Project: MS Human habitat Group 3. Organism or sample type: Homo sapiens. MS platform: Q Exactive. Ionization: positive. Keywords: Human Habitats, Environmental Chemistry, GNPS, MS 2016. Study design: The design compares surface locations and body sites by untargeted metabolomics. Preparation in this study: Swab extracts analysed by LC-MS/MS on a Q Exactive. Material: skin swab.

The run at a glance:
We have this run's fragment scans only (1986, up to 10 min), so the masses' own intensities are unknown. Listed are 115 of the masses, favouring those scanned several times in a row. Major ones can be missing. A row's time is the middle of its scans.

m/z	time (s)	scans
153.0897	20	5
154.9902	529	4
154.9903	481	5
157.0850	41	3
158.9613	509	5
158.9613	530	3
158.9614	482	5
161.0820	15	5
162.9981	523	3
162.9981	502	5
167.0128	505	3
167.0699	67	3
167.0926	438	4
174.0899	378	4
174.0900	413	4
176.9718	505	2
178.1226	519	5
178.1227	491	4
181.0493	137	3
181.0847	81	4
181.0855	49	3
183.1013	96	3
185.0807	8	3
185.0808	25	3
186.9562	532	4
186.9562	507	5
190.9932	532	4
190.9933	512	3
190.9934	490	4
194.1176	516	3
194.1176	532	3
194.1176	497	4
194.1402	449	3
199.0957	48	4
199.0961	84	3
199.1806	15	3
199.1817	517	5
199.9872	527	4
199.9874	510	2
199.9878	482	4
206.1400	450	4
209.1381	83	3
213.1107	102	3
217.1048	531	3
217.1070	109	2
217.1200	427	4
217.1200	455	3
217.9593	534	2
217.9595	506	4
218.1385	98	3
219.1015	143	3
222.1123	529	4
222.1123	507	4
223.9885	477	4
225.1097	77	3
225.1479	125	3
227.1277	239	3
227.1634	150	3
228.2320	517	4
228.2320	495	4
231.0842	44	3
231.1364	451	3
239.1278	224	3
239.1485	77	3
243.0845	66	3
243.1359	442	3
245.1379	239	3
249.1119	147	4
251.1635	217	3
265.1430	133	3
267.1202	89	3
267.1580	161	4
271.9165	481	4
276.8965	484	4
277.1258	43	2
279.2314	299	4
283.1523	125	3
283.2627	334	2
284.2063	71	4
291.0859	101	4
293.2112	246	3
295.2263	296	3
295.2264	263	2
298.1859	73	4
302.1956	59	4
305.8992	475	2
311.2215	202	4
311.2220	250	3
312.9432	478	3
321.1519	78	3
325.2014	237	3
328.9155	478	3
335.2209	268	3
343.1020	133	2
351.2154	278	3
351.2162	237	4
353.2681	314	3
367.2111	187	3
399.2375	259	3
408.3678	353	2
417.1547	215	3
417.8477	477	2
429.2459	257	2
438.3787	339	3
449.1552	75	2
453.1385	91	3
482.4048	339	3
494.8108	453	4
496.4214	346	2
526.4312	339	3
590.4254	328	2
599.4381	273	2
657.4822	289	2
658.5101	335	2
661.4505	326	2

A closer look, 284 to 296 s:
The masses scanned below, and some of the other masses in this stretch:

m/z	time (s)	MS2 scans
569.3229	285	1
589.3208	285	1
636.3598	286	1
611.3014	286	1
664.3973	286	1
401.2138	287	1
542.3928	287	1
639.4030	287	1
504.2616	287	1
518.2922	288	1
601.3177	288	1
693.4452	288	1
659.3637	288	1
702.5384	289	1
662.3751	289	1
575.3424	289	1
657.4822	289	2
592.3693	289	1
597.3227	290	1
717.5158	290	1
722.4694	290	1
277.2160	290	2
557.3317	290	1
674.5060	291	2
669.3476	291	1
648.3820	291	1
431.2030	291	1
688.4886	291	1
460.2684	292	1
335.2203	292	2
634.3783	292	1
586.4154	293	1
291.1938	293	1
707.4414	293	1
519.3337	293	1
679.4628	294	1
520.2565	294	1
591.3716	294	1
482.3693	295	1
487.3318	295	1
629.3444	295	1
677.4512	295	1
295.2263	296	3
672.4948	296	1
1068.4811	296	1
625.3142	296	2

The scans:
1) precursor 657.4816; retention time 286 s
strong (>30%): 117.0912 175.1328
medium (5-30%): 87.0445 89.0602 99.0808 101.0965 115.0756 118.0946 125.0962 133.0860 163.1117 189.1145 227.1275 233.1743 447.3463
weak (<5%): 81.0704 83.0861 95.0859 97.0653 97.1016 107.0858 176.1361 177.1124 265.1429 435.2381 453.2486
[M+H]+ of C33H68O12, probably PPG (11), CC(O)COC(C)COC(C)COC(C)COC(C)COC(C)COC(C)COC(C)COC(C)COC(C)COC(C)CO. Estimated probability 0.72. Likely class: Organooxygen compounds. A better scan would help confirm this.
Possible structures for C33H68O12 [M+H]+ (probability):
- PPG (11), CC(O)COC(C)COC(C)COC(C)COC(C)COC(C)COC(C)COC(C)COC(C)COC(C)COC(C)CO (72%)
- something else (28%)
Fragment ions:
- 233.1743 C12H25O4+
- 227.1275 C12H19O4+
- 175.1328 C9H19O3+
- 163.1117 C11H15O+
- 125.0962 C8H13O+
- 117.0912 C6H13O2+
- 115.0756 C6H11O2+
- 107.0858 C8H11+
- 101.0965 C6H13O+
- 99.0808 C6H11O+
- 97.1016 C7H13+
- 97.0653 C6H9O+
- 89.0602 C4H9O2+ (*COC(C)CO)
- 87.0445 C4H7O2+
- 83.0861 C6H11+
- 81.0704 C6H9+

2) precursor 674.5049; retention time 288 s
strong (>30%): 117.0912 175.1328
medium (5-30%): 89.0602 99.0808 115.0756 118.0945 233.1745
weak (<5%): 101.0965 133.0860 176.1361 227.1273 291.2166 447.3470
[M+NH4]+ of C33H68O12, probably PPG (11), CC(O)COC(C)COC(C)COC(C)COC(C)COC(C)COC(C)COC(C)COC(C)COC(C)COC(C)CO. Estimated probability 0.71. Likely class: Organooxygen compounds.
Possible structures for C33H68O12 [M+NH4]+ (probability):
- PPG (11), CC(O)COC(C)COC(C)COC(C)COC(C)COC(C)COC(C)COC(C)COC(C)COC(C)COC(C)CO (71%)
- something else (29%)
Fragment ions:
- 233.1745 C12H25O4+
- 175.1328 C9H19O3+
- 117.0912 C6H13O2+
- 115.0756 C6H11O2+
- 101.0965 C6H13O+
- 99.0808 C6H11O+
- 89.0602 C4H9O2+ (*COC(C)CO)

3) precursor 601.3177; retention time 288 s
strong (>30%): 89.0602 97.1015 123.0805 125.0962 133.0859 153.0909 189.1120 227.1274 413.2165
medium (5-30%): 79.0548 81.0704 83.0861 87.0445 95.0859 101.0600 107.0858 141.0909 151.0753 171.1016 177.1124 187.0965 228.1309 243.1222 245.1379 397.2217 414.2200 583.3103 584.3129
C30H49O12+; most likely C30H48O12 as [M+H]+. No structure assigned. A better scan would help confirm this. Estimated probability 0.83.
Fragment ions:
- 583.3103 C30H47O11+ (loss of H2O)
- 413.2165 C21H33O8+ (loss of C9H16O4)
- 397.2217 C21H33O7+
- 245.1379 C12H21O5+
- 243.1222 C12H19O5+
- 227.1274 C12H19O4+
- 189.1120 C9H17O4+
- 187.0965 C9H15O4+
- 177.1124 C8H17O4+
- 171.1016 C9H15O3+
- 153.0909 C9H13O2+
- 151.0753 C9H11O2+
- 141.0909 C8H13O2+
- 125.0962 C8H13O+
- 123.0805 C8H11O+
- 107.0858 C8H11+
- 101.0600 C5H9O2+
- 97.1015 C7H13+
- 95.0859 C7H11+
- 89.0602 C4H9O2+
- 87.0445 C4H7O2+
- 83.0861 C6H11+
- 81.0704 C6H9+
- 79.0548 C6H7+

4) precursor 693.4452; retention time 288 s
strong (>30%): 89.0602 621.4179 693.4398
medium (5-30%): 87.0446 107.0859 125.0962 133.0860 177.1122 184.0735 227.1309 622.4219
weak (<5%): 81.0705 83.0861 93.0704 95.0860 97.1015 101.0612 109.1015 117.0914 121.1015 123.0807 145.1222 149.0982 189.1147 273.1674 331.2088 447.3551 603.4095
Fragments with one fitting formula: 125.0962 C8H13O+, 123.0807 C8H11O+, 121.1015 C9H13+, 117.0914 C6H13O2+, 109.1015 C8H13+, 107.0859 C8H11+, 97.1015 C7H13+, 95.0860 C7H11+, 93.0704 C7H9+, 89.0602 C4H9O2+, 87.0446 C4H7O2+, 83.0861 C6H11+, 81.0705 C6H9+.

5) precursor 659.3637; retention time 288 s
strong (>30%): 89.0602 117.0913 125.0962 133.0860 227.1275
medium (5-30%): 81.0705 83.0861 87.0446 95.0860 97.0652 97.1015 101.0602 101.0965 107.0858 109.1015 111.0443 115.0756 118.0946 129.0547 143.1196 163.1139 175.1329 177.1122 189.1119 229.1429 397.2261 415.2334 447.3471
Ion formula probably C31H56NaO13+. This spectrum alone may not be enough to confirm it. Estimated probability 0.67.
Fragment ions:
- 447.3471 C28H47O4+
- 415.2334 C21H35O8+
- 229.1429 C12H21O4+
- 227.1275 C12H19O4+
- 189.1119 C9H17O4+
- 177.1122 C8H17O4+
- 175.1329 C9H19O3+
- 129.0547 C6H9O3+
- 125.0962 C8H13O+
- 117.0913 C6H13O2+
- 115.0756 C6H11O2+
- 111.0443 C6H7O2+
- 109.1015 C8H13+
- 107.0858 C8H11+
- 101.0965 C6H13O+
- 101.0602 C5H9O2+
- 97.1015 C7H13+
- 97.0652 C6H9O+
- 95.0860 C7H11+
- 89.0602 C4H9O2+
- 87.0446 C4H7O2+
- 83.0861 C6H11+
- 81.0705 C6H9+

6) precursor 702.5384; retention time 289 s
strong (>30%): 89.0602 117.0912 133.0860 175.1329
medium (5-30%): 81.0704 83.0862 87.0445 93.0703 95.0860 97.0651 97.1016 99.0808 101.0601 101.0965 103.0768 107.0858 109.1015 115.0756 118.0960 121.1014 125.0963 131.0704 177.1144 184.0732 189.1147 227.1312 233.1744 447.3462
Fragments with one fitting formula: 131.0704 C6H11O3+, 125.0963 C8H13O+, 121.1014 C9H13+, 117.0912 C6H13O2+, 115.0756 C6H11O2+, 109.1015 C8H13+, 107.0858 C8H11+, 101.0965 C6H13O+, 101.0601 C5H9O2+, 99.0808 C6H11O+, 97.1016 C7H13+, 97.0651 C6H9O+, 95.0860 C7H11+, 93.0703 C7H9+, 89.0602 C4H9O2+, 87.0445 C4H7O2+, 83.0862 C6H11+, 81.0704 C6H9+.

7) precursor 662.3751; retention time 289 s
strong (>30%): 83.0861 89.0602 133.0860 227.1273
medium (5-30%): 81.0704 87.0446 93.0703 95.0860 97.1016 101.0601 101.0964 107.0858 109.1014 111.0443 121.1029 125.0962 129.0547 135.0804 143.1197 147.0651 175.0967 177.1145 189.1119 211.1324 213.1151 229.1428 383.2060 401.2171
Fragments with one fitting formula: 129.0547 C6H9O3+, 125.0962 C8H13O+, 111.0443 C6H7O2+, 109.1014 C8H13+, 107.0858 C8H11+, 101.0964 C6H13O+, 101.0601 C5H9O2+, 97.1016 C7H13+, 95.0860 C7H11+, 93.0703 C7H9+, 89.0602 C4H9O2+, 87.0446 C4H7O2+, 83.0861 C6H11+, 81.0704 C6H9+. Formula candidates: C32H56NO13+ 0.38.

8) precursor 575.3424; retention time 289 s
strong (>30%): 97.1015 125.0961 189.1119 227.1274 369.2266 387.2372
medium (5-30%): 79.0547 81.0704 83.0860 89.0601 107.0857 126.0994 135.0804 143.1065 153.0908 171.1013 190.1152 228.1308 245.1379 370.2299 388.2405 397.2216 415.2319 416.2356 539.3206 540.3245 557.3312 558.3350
Ion formula probably C29H51O11+.
Fragment ions:
- 557.3312 C29H49O10+ (loss of H2O)
- 539.3206 C29H47O9+ (loss of 2 H2O)
- 415.2319 C21H35O8+ (loss of C8H16O3)
- 397.2216 C21H33O7+ (loss of C8H18O4)
- 387.2372 C20H35O7+ (loss of C9H16O4)
- 369.2266 C20H33O6+
- 245.1379 C12H21O5+
- 227.1274 C12H19O4+
- 189.1119 C9H17O4+
- 171.1013 C9H15O3+
- 153.0908 C9H13O2+
- 143.1065 C8H15O2+
- 135.0804 C9H11O+
- 125.0961 C8H13O+
- 107.0857 C8H11+
- 97.1015 C7H13+
- 89.0601 C4H9O2+
- 83.0860 C6H11+
- 81.0704 C6H9+
- 79.0547 C6H7+

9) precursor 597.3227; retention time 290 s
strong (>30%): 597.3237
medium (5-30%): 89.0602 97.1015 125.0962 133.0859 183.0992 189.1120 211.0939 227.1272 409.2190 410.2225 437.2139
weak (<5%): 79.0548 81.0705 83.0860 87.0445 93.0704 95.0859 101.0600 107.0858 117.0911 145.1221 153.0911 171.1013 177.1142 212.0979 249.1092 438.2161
Ion formula probably C29H50NaO11+.
Fragment ions:
- 597.3237 precursor
- 437.2139 C21H34NaO8+ (loss of C8H16O3)
- 409.2190 C20H34NaO7+ (loss of C9H16O4)
- 249.1092 C12H18NaO4+
- 227.1272 C12H19O4+
- 211.0939 C9H16NaO4+
- 189.1120 C9H17O4+
- 183.0992 C8H16NaO3+
- 171.1013 C9H15O3+
- 153.0911 C9H13O2+
- 145.1221 C8H17O2+
- 125.0962 C8H13O+
- 117.0911 C6H13O2+
- 107.0858 C8H11+
- 101.0600 C5H9O2+
- 97.1015 C7H13+
- 95.0859 C7H11+
- 93.0704 C7H9+
- 89.0602 C4H9O2+
- 87.0445 C4H7O2+
- 83.0860 C6H11+
- 81.0705 C6H9+
- 79.0548 C6H7+

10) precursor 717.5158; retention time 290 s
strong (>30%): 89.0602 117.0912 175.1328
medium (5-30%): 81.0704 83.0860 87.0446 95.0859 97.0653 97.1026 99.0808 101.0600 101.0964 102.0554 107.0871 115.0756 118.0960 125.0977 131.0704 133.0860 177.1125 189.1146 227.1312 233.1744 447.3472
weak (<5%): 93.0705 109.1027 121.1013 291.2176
Fragments with one fitting formula: 131.0704 C6H11O3+, 117.0912 C6H13O2+, 115.0756 C6H11O2+, 102.0554 C4H8NO2+, 101.0964 C6H13O+, 101.0600 C5H9O2+, 99.0808 C6H11O+, 97.0653 C6H9O+, 95.0859 C7H11+, 89.0602 C4H9O2+, 87.0446 C4H7O2+, 83.0860 C6H11+, 81.0704 C6H9+. Formula candidates: C38H74N2O8P+ 0.28.

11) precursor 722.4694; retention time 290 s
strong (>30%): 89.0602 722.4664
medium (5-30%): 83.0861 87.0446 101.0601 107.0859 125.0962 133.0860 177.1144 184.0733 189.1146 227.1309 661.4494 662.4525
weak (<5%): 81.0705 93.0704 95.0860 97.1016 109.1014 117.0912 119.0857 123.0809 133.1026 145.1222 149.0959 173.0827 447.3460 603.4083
Fragments with one fitting formula: 125.0962 C8H13O+, 123.0809 C8H11O+, 119.0857 C9H11+, 117.0912 C6H13O2+, 109.1014 C8H13+, 107.0859 C8H11+, 101.0601 C5H9O2+, 97.1016 C7H13+, 95.0860 C7H11+, 93.0704 C7H9+, 89.0602 C4H9O2+, 87.0446 C4H7O2+, 83.0861 C6H11+, 81.0705 C6H9+. Formula candidates: C36H68NO13+ 0.24.

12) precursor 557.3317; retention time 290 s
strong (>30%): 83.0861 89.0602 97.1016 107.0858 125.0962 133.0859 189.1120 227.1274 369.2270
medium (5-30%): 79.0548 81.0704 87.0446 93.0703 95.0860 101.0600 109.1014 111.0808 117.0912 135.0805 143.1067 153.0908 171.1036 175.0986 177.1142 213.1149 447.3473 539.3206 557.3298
Ion formula C29H49O10+; adduct and structure open. This ion alone may not settle the call. Estimated probability 0.95.
Fragment ions:
- 557.3298 precursor
- 539.3206 C29H47O9+ (loss of H2O)
- 369.2270 C20H33O6+ (loss of C9H16O4)
- 227.1274 C12H19O4+
- 189.1120 C9H17O4+
- 153.0908 C9H13O2+
- 143.1067 C8H15O2+
- 135.0805 C9H11O+
- 125.0962 C8H13O+
- 117.0912 C6H13O2+
- 111.0808 C7H11O+
- 109.1014 C8H13+
- 107.0858 C8H11+
- 101.0600 C5H9O2+
- 97.1016 C7H13+
- 95.0860 C7H11+
- 93.0703 C7H9+
- 89.0602 C4H9O2+
- 87.0446 C4H7O2+
- 83.0861 C6H11+
- 81.0704 C6H9+
- 79.0548 C6H7+

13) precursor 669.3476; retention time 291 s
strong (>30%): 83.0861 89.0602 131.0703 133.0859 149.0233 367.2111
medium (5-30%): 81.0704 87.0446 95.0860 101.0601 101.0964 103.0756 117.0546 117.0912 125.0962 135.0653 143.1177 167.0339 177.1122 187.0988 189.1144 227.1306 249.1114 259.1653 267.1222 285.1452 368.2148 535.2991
Fragments with one fitting formula: 131.0703 C6H11O3+, 125.0962 C8H13O+, 117.0912 C6H13O2+, 117.0546 C5H9O3+, 103.0756 C5H11O2+, 101.0964 C6H13O+, 101.0601 C5H9O2+, 95.0860 C7H11+, 89.0602 C4H9O2+, 87.0446 C4H7O2+, 83.0861 C6H11+, 81.0704 C6H9+.

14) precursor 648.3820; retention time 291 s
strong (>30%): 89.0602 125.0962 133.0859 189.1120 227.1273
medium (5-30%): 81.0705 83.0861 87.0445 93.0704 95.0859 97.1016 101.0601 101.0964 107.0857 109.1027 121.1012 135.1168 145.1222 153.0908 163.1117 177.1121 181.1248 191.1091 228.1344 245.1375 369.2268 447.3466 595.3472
Fragments with one fitting formula: 135.1168 C10H15+, 125.0962 C8H13O+, 121.1012 C9H13+, 107.0857 C8H11+, 101.0964 C6H13O+, 101.0601 C5H9O2+, 97.1016 C7H13+, 95.0859 C7H11+, 93.0704 C7H9+, 89.0602 C4H9O2+, 87.0445 C4H7O2+, 83.0861 C6H11+, 81.0705 C6H9+.

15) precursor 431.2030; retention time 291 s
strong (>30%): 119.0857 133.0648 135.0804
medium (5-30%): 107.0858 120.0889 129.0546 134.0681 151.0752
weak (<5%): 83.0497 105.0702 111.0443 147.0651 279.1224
Ion formula probably C22H32NaO7+. This ion alone may not settle the call. Estimated probability 0.63.
Fragment ions:
- 279.1224 C15H19O5+ (loss of C7H13NaO2)
- 151.0752 C9H11O2+
- 147.0651 C6H11O4+
- 135.0804 C9H11O+
- 133.0648 C9H9O+
- 129.0546 C6H9O3+
- 119.0857 C9H11+
- 111.0443 C6H7O2+
- 107.0858 C8H11+

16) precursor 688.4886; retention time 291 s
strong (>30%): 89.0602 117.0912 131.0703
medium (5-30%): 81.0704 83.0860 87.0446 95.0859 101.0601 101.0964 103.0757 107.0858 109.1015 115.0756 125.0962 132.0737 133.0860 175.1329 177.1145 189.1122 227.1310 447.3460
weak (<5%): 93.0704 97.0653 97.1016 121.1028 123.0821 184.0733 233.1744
Fragments with one fitting formula: 131.0703 C6H11O3+, 125.0962 C8H13O+, 117.0912 C6H13O2+, 115.0756 C6H11O2+, 109.1015 C8H13+, 107.0858 C8H11+, 103.0757 C5H11O2+, 101.0964 C6H13O+, 101.0601 C5H9O2+, 95.0859 C7H11+, 89.0602 C4H9O2+, 87.0446 C4H7O2+, 83.0860 C6H11+, 81.0704 C6H9+. Formula candidates: C37H71NO8P+ 0.38.

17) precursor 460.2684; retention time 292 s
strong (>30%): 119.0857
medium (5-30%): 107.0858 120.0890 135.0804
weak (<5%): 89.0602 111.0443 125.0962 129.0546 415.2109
C25H35N5NaO2+ fits the precursor's mass; [M+Na]+ of C25H35N5O2. Structure not assigned.
Fragment ions:
- 415.2109 C23H28N4NaO2+ (loss of C2H7N)
- 135.0804 C9H11O+
- 119.0857 C9H11+
- 107.0858 C8H11+

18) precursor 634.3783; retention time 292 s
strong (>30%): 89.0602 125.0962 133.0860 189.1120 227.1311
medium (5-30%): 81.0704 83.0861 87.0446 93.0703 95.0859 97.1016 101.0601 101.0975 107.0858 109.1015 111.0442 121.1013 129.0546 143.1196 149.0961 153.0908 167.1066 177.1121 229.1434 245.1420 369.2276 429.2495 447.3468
Ion formula probably C31H56NO12+. A better scan would help confirm this. Estimated probability 0.70.
Fragment ions:
- 447.3468 C28H47O4+ (loss of C3H9NO8)
- 429.2495 C22H37O8+
- 369.2276 C20H33O6+
- 245.1420 C15H19NO2+•
- 229.1434 C12H21O4+
- 227.1311 C15H17NO+•
- 189.1120 C9H17O4+
- 177.1121 C8H17O4+
- 167.1066 C10H15O2+
- 153.0908 C9H13O2+
- 149.0961 C10H13O+
- 129.0546 C6H9O3+
- 125.0962 C8H13O+
- 121.1013 C9H13+
- 111.0442 C6H7O2+
- 109.1015 C8H13+
- 107.0858 C8H11+
- 101.0601 C5H9O2+
- 97.1016 C7H13+
- 95.0859 C7H11+
- 93.0703 C7H9+
- 89.0602 C4H9O2+
- 87.0446 C4H7O2+
- 83.0861 C6H11+
- 81.0704 C6H9+

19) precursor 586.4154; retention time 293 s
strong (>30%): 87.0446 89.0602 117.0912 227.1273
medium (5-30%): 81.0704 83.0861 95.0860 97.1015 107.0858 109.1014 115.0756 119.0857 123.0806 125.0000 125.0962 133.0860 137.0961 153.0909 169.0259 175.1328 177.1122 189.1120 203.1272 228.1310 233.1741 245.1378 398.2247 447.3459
Ion formula probably C28H60NO11+. Estimated probability 0.59.
Fragment ions:
- 245.1378 C12H21O5+
- 233.1741 C12H25O4+
- 227.1273 C12H19O4+
- 203.1272 C10H19O4+
- 189.1120 C9H17O4+
- 177.1122 C8H17O4+
- 175.1328 C9H19O3+
- 153.0909 C9H13O2+
- 137.0961 C9H13O+
- 125.0962 C8H13O+
- 123.0806 C8H11O+
- 119.0857 C9H11+
- 117.0912 C6H13O2+
- 115.0756 C6H11O2+
- 109.1014 C8H13+
- 107.0858 C8H11+
- 97.1015 C7H13+
- 95.0860 C7H11+
- 89.0602 C4H9O2+
- 87.0446 C4H7O2+
- 83.0861 C6H11+
- 81.0704 C6H9+

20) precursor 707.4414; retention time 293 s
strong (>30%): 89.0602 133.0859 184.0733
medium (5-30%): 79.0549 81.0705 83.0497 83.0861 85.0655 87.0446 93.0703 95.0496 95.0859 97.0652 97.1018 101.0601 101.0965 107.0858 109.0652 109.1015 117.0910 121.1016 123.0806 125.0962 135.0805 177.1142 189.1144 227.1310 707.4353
Fragments with one fitting formula: 135.0805 C9H11O+, 125.0962 C8H13O+, 123.0806 C8H11O+, 121.1016 C9H13+, 117.0910 C6H13O2+, 109.1015 C8H13+, 109.0652 C7H9O+, 107.0858 C8H11+, 101.0965 C6H13O+, 101.0601 C5H9O2+, 97.1018 C7H13+, 97.0652 C6H9O+, 95.0859 C7H11+, 95.0496 C6H7O+, 93.0703 C7H9+, 89.0602 C4H9O2+, 87.0446 C4H7O2+, 85.0655 C5H9O+, 83.0861 C6H11+, 83.0497 C5H7O+, 81.0705 C6H9+, 79.0549 C6H7+.

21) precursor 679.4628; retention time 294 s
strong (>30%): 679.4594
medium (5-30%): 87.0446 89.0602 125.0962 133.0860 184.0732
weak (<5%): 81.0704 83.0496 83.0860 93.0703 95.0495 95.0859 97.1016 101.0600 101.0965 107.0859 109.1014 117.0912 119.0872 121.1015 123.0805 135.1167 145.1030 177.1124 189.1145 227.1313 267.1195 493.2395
Comes out with scan 2, and together they fit one molecule, C33H68O12, as [M+NH4]+ there and [M+Na]+ here. Without that clue: Fragments with one fitting formula: 135.1167 C10H15+, 125.0962 C8H13O+, 123.0805 C8H11O+, 121.1015 C9H13+, 117.0912 C6H13O2+, 109.1014 C8H13+, 107.0859 C8H11+, 101.0965 C6H13O+, 101.0600 C5H9O2+, 97.1016 C7H13+, 95.0859 C7H11+, 95.0495 C6H7O+, 93.0703 C7H9+, 89.0602 C4H9O2+, 87.0446 C4H7O2+, 83.0860 C6H11+, 83.0496 C5H7O+, 81.0704 C6H9+.

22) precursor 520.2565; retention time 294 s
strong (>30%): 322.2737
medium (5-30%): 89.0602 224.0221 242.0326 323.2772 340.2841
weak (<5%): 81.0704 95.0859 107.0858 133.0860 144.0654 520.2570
Fragments with one fitting formula: 89.0602 C4H9O2+. Formula candidates: C24H42NO9S+ 0.41.

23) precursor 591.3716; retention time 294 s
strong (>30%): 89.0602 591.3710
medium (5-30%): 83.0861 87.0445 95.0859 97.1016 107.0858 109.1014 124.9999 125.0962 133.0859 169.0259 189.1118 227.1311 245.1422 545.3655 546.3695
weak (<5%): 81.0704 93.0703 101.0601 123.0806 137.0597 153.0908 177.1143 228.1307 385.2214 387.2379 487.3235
Mass differences fit CH2O2 to 545.3655. Fragments with one fitting formula: 125.0962 C8H13O+, 123.0806 C8H11O+, 109.1014 C8H13+, 107.0858 C8H11+, 101.0601 C5H9O2+, 97.1016 C7H13+, 95.0859 C7H11+, 93.0703 C7H9+, 89.0602 C4H9O2+, 87.0445 C4H7O2+, 83.0861 C6H11+, 81.0704 C6H9+.

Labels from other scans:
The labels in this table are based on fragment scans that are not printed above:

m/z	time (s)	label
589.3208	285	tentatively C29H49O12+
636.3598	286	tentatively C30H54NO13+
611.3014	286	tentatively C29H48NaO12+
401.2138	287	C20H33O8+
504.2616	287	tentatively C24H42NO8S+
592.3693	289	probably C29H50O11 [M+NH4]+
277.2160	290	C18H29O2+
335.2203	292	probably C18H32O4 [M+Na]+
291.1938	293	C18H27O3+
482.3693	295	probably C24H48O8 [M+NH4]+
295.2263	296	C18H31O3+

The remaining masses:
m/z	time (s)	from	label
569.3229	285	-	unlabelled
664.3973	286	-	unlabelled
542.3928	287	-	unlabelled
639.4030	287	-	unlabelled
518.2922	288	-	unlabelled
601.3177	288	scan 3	probably C30H48O12 [M+H]+
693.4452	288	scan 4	unlabelled
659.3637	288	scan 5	tentatively C31H56NaO13+
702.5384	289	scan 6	unlabelled
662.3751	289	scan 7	unlabelled
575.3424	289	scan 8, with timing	probably [M+H]+ of the molecule that gives 592.3693 (C29H50O11)
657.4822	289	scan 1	likely PPG (11), C33H68O12 [M+H]+, usually a lab contaminant
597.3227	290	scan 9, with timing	probably [M+Na]+ of the molecule that gives 592.3693 (C29H50O11)
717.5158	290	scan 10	unlabelled
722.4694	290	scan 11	unlabelled
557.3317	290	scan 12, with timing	probably [M+H-H2O]+ of the molecule that gives 592.3693 (C29H50O11)
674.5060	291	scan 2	likely PPG (11), C33H68O12 [M+NH4]+, usually a lab contaminant
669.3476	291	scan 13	unlabelled
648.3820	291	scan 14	unlabelled
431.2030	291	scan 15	tentatively C22H32NaO7+
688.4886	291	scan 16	unlabelled
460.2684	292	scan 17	probably C25H35N5O2 [M+Na]+
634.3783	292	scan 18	tentatively C31H56NO12+
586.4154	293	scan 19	tentatively C28H60NO11+
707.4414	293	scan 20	unlabelled
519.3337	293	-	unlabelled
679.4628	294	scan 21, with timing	probably [M+Na]+ of the molecule that gives 674.5060 (likely PPG (11)), usually a lab contaminant
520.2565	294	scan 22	unlabelled
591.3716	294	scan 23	unlabelled
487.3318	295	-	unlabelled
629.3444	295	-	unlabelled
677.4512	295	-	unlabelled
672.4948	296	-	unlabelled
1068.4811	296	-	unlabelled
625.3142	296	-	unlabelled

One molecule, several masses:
- At 289 s, 4 masses probably come from one molecule, C29H50O11: 592.3693 [M+NH4]+, 575.3424 [M+H]+, 597.3227 [M+Na]+ and 557.3317 [M+H-H2O]+.
- At 291 s, 2 masses probably come from one molecule, likely PPG (11) (C33H68O12), usually a lab contaminant: 674.5060 [M+NH4]+ and 679.4628 [M+Na]+.